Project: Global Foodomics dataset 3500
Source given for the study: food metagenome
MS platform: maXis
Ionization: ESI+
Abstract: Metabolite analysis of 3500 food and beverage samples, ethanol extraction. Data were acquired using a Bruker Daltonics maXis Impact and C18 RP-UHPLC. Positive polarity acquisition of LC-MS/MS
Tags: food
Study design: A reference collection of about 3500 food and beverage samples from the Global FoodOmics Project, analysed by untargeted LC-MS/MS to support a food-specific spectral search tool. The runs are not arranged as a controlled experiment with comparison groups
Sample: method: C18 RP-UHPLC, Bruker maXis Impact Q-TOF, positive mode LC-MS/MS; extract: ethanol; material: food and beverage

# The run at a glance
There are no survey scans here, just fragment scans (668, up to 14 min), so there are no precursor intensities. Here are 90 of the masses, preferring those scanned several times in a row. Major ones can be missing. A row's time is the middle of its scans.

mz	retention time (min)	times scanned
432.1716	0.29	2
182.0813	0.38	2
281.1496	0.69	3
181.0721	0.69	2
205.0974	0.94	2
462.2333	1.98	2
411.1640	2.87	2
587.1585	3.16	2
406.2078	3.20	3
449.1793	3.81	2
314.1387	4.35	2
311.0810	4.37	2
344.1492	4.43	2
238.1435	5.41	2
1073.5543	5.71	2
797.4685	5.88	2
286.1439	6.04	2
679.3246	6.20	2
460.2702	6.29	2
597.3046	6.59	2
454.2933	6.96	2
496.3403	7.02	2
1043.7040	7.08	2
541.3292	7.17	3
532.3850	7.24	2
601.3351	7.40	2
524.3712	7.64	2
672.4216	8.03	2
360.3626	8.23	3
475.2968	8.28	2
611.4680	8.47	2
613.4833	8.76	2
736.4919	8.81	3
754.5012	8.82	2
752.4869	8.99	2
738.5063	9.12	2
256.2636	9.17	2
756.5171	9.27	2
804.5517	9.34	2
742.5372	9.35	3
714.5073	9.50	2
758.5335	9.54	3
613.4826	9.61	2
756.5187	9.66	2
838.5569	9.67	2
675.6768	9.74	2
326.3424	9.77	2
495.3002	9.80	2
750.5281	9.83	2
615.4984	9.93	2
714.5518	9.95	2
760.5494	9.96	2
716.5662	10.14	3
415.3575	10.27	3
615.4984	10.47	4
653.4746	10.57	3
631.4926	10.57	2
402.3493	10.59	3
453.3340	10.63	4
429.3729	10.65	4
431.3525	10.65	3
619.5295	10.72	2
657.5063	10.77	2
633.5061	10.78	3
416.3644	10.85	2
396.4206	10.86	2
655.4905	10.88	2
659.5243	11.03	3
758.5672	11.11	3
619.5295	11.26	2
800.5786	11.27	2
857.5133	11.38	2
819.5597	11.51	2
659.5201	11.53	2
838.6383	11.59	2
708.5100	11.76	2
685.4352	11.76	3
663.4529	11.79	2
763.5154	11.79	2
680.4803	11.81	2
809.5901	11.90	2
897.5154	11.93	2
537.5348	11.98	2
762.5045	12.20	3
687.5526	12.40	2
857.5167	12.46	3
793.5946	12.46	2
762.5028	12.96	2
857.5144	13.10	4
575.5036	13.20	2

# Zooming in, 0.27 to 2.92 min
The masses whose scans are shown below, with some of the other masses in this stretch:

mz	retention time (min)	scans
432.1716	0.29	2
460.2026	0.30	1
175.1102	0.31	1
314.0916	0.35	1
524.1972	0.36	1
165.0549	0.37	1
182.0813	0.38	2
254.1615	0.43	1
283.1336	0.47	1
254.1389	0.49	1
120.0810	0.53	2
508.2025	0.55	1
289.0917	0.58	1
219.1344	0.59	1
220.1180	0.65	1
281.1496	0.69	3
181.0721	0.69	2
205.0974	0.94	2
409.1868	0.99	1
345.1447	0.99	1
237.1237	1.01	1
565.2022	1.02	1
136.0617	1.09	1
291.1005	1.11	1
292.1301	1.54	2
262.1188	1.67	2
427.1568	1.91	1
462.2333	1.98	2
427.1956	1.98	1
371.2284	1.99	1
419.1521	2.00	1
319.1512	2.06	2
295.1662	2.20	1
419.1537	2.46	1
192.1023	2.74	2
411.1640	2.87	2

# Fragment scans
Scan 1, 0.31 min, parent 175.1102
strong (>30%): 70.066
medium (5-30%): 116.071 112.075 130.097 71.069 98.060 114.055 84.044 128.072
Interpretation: By mass alone: 116.071 C5H10NO2+, 114.055 C5H8NO2+. No formula scored well. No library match.

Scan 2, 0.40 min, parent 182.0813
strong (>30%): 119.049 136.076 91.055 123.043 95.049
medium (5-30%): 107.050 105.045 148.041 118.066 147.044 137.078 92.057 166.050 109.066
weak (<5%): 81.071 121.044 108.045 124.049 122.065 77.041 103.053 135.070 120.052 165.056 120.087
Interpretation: [M+H]+ of Tyrosine (C9H11NO3); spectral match. NC(Cc1ccc(O)cc1)C(=O)O. Belongs to Organic acids and derivatives > Carboxylic acids and derivatives.
Annotated peaks:
  m/z 147.044 C9H7O2+
  m/z 136.076 C8H10NO+ tyrosine immonium
  m/z 119.049 C8H7O+
  m/z 109.066 C7H9O+
  m/z 107.050 C7H7O+ hydroxybenzyl
  m/z 95.049 C6H7O+
  m/z 91.055 C7H7+ benzyl/tropylium

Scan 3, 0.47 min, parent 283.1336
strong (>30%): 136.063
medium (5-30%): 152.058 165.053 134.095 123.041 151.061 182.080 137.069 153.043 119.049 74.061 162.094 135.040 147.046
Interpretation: No formula scored well. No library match.

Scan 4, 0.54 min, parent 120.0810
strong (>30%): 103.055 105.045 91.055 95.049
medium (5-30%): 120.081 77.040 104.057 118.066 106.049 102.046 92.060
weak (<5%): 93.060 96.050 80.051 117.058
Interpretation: Ion formula C8H10N+; adduct and structure open. This scan alone may not settle the call.

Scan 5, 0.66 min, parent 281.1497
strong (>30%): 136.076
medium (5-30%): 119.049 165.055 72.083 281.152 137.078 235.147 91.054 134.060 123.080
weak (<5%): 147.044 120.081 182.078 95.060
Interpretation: [M+H]+ of Tyrosyl-Valine (C14H20N2O4); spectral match. c1cc(CC(N)C(=O)NC(C(=O)O)C(C)C)ccc1O Stereochemistry is not determined. Belongs to Carboxylic acids and derivatives.
Annotated peaks:
  m/z 281.152 C14H21N2O4+ (precursor)
  m/z 165.055 C9H9O3+
  m/z 136.076 C8H10NO+ tyrosine immonium
  m/z 123.080 C8H11O+
  m/z 119.049 C8H7O+
  m/z 91.054 C7H7+ benzyl/tropylium

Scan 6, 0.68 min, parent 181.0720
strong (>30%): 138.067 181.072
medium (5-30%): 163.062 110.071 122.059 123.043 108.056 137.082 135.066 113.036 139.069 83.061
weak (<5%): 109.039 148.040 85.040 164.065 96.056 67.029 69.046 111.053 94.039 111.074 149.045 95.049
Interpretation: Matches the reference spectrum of Theobromine. Formula C7H8N4O2, ion [M+H]+, structure Cn1cnc2c1c(=O)[nH]c(=O)n2C. Regioisomers cannot be ruled out by MS2. Belongs to Organoheterocyclic compounds > Imidazopyrimidines.
Annotated peaks:
  m/z 181.072 C7H9N4O2+ (precursor)
  m/z 163.062 C7H7N4O+
  m/z 138.067 C6H8N3O+
  m/z 137.082 C6H9N4+
  m/z 122.059 C5H6N4+•
  m/z 110.071 C5H8N3+
  m/z 109.039 C5H5N2O+
  m/z 108.056 C5H6N3+
  m/z 83.061 C4H7N2+
  m/z 67.029 C3H3N2+

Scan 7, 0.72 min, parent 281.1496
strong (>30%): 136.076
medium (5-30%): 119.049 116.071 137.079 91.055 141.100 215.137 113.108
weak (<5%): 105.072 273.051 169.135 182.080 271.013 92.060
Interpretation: [M+H]+ of C14H20N2O4: Tyrosyl-Valine, CC(C)C(NC(=O)C(N)Cc1ccc(O)cc1)C(=O)O, or an isomer much like it. Likely class: Carboxylic acids and derivatives.
Annotated peaks:
  m/z 136.076 C8H10NO+
  m/z 119.049 C8H7O+
  m/z 116.071 C5H10NO2+
  m/z 113.108 C6H13N2+
  m/z 91.055 C7H7+

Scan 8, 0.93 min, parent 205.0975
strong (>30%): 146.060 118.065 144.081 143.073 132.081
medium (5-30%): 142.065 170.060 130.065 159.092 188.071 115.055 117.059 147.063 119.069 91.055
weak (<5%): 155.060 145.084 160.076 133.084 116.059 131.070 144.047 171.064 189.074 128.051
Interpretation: Level 2: Tryptophan | C11H12N2O2 | [M+H]+ | c12ccccc1c(CC(N)C(=O)O)c[nH]2 Isomers are not excluded. Compound class: Organoheterocyclic compounds / Indoles and derivatives.
Annotated peaks:
  m/z 188.071 C11H10NO2+
  m/z 170.060 C11H8NO+
  m/z 159.092 C10H11N2+ tryptophan immonium
  m/z 146.060 C9H8NO+
  m/z 144.081 C10H10N+
  m/z 143.073 C10H9N+•
  m/z 142.065 C10H8N+
  m/z 132.081 C9H10N+
  m/z 130.065 C9H8N+ indolylmethyl (quinolinium)
  m/z 118.065 C8H8N+
  m/z 115.055 C9H7+
  m/z 91.055 C7H7+

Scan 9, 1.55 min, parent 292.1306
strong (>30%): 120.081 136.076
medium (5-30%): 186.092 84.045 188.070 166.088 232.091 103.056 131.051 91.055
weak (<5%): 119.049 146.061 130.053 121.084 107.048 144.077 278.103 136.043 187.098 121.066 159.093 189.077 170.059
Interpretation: Tentative composition C14H18N3O4+. This scan alone may not settle the call.
Annotated peaks:
  m/z 188.070 C11H10NO2+
  m/z 186.092 C12H12NO+
  m/z 136.076 C8H10NO+
  m/z 120.081 C8H10N+
  m/z 119.049 C8H7O+
  m/z 91.055 C7H7+
  m/z 84.045 C4H6NO+
Candidates for C14H17N3O4 [M+H]+, with the chance of each:
  27% NC(CO)C(=O)NC(Cc1c[nH]c2ccccc12)C(=O)O
  73% something else

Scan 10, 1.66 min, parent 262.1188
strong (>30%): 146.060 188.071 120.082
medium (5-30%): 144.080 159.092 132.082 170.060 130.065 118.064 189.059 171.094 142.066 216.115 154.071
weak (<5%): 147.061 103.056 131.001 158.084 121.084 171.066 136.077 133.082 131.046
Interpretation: [M+H]+ of C13H15N3O3; probably Glycyl-tryptophan, NCC(=O)NC(Cc1c[nH]c2ccccc12)C(=O)O or a near isomer. Likely class: Carboxylic acids and derivatives.
Annotated peaks:
  m/z 188.071 C11H10NO2+
  m/z 170.060 C11H8NO+
  m/z 159.092 C10H11N2+
  m/z 146.060 C9H8NO+
  m/z 144.080 C10H10N+
  m/z 130.065 C9H8N+
  m/z 120.082 C8H10N+
  m/z 118.064 C8H8N+

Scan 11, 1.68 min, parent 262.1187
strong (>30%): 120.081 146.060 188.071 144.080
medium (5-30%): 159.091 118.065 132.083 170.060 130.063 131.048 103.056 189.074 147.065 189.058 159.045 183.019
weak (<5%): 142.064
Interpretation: [M+H]+ of C13H15N3O3; probably Glycyl-tryptophan, NCC(=O)NC(Cc1c[nH]c2ccccc12)C(=O)O or a near isomer. Likely class: Carboxylic acids and derivatives.
Annotated peaks:
  m/z 188.071 C11H10NO2+
  m/z 170.060 C11H8NO+
  m/z 159.091 C10H11N2+
  m/z 159.045 C10H7O2+
  m/z 146.060 C9H8NO+
  m/z 144.080 C10H10N+
  m/z 131.048 C7H5N3+•
  m/z 120.081 C8H10N+
  m/z 118.065 C8H8N+

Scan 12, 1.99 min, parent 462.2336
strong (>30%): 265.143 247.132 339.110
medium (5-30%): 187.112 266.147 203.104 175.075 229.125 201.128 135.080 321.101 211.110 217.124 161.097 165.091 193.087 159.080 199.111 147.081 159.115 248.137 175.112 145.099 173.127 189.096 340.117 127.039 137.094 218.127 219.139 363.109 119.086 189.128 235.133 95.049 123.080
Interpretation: Likely formula C21H32O10 ([M+NH4]+, ion C21H36NO10+).
Annotated peaks:
  m/z 265.143 C15H21O4+
  m/z 235.133 C14H19O3+
  m/z 201.128 C14H17O+
  m/z 193.087 C11H13O3+
  m/z 189.128 C13H17O+
  m/z 187.112 C13H15O+
  m/z 175.112 C12H15O+
  m/z 175.075 C11H11O2+
  m/z 165.091 C10H13O2+
  m/z 161.097 C11H13O+
  m/z 159.080 C11H11O+
  m/z 147.081 C10H11O+
  m/z 135.080 C9H11O+
  m/z 127.039 C6H7O3+
  m/z 123.080 C8H11O+
  m/z 119.086 C9H11+
  m/z 95.049 C6H7O+

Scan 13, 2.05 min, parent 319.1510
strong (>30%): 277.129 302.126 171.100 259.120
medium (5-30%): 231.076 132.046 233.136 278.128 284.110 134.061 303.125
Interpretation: Tentative composition C14H19N6O3+.
Annotated peaks:
  m/z 302.126 C14H16N5O3+
  m/z 277.129 C13H17N4O3+
  m/z 259.120 C13H15N4O2+
  m/z 231.076 C10H9N5O2+•

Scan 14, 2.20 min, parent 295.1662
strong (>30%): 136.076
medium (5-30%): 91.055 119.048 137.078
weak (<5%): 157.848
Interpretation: [M+H]+ of C15H22N2O4; probably H-Tyr-Leu-OH, CC(C)CC(NC(=O)C(N)Cc1ccc(O)cc1)C(=O)O or a near isomer. Likely class: Carboxylic acids and derivatives. This scan alone may not settle the call.
Annotated peaks:
  m/z 136.076 C8H10NO+
  m/z 91.055 C7H7+

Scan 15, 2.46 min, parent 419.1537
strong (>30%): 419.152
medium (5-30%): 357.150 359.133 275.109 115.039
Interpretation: Ion formula C16H28NaO11+; adduct and structure open. This scan alone may not settle the call.

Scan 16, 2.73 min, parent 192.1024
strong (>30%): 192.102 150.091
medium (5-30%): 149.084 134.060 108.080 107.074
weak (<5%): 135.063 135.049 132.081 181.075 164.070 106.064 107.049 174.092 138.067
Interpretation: Ion formula C11H14NO2+; adduct and structure open. Likely class: Pyridines and derivatives.
Annotated peaks:
  m/z 192.102 C11H14NO2+ (precursor)
  m/z 174.092 C11H12NO+
  m/z 164.070 C9H10NO2+
  m/z 150.091 C9H12NO+
  m/z 149.084 C9H11NO+•
  m/z 134.060 C8H8NO+
  m/z 132.081 C9H10N+
  m/z 108.080 C7H10N+
  m/z 107.049 C7H7O+

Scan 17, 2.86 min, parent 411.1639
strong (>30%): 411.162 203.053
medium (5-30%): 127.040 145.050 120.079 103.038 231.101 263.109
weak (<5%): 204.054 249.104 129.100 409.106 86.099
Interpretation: Likely formula C18H28O9 ([M+Na]+, ion C18H28NaO9+). This scan alone may not settle the call.
Annotated peaks:
  m/z 411.162 C18H28NaO9+ (precursor)
  m/z 263.109 C9H20NaO7+
  m/z 203.053 C6H12NaO6+
  m/z 145.050 C6H9O4+

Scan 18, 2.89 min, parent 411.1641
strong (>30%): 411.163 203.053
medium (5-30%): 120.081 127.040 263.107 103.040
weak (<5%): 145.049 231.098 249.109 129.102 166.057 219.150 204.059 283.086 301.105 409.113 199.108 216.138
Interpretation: By mass alone: 127.040 C6H7O3+, 120.081 C8H10N+. No formula scored well. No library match.

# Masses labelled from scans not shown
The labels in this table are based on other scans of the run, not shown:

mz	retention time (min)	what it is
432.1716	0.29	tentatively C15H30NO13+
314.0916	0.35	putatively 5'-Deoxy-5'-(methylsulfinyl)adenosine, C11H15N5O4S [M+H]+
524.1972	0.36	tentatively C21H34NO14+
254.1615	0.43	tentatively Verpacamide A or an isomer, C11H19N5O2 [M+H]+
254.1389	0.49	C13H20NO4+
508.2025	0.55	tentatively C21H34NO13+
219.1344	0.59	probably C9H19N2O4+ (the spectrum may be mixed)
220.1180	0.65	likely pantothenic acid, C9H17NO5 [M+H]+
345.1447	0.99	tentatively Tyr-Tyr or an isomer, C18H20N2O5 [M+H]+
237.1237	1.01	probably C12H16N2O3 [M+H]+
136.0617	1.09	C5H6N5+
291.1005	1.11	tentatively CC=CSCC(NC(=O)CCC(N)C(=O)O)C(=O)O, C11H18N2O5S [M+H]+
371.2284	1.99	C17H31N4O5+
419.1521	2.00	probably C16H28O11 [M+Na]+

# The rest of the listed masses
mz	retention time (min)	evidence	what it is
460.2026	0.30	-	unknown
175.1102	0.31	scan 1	unknown
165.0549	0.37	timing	probably [M+H-NH3]+ of the molecule that gives 182.0813 (putatively Tyrosine)
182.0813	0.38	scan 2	putatively Tyrosine, C9H11NO3 [M+H]+
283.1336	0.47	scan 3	unknown
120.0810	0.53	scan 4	probably C8H10N+
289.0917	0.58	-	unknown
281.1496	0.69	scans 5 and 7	putatively Tyrosyl-Valine, C14H20N2O4 [M+H]+
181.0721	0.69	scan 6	putatively Theobromine, C7H8N4O2 [M+H]+
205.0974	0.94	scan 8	putatively Tryptophan, C11H12N2O2 [M+H]+
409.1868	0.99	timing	probably [2M+H]+ of the molecule that gives 205.0974 (putatively Tryptophan)
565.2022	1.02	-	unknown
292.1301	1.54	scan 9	tentatively C14H18N3O4+
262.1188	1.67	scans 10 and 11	likely Glycyl-tryptophan or an isomer, C13H15N3O3 [M+H]+
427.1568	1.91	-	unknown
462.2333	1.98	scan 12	probably C21H32O10 [M+NH4]+
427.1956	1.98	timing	probably [M+H-H2O]+ of the molecule that gives 462.2333 (C21H32O10)
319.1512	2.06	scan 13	tentatively C14H19N6O3+
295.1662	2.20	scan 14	likely H-Tyr-Leu-OH or an isomer, C15H22N2O4 [M+H]+
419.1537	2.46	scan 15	probably C16H28NaO11+
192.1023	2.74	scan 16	C11H14NO2+
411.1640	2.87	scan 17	probably C18H28O9 [M+Na]+

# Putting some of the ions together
- At 0.38 min, 2 masses probably come from one molecule, putatively Tyrosine (C9H11NO3): 182.0813 [M+H]+ and 165.0549 [M+H-NH3]+.
- At 0.94 min, 2 masses probably come from one molecule, putatively Tryptophan (C11H12N2O2): 205.0974 [M+H]+ and 409.1868 [2M+H]+.
- At 1.98 min, 2 masses probably come from one molecule, C21H32O10: 462.2333 [M+NH4]+ and 427.1956 [M+H-H2O]+.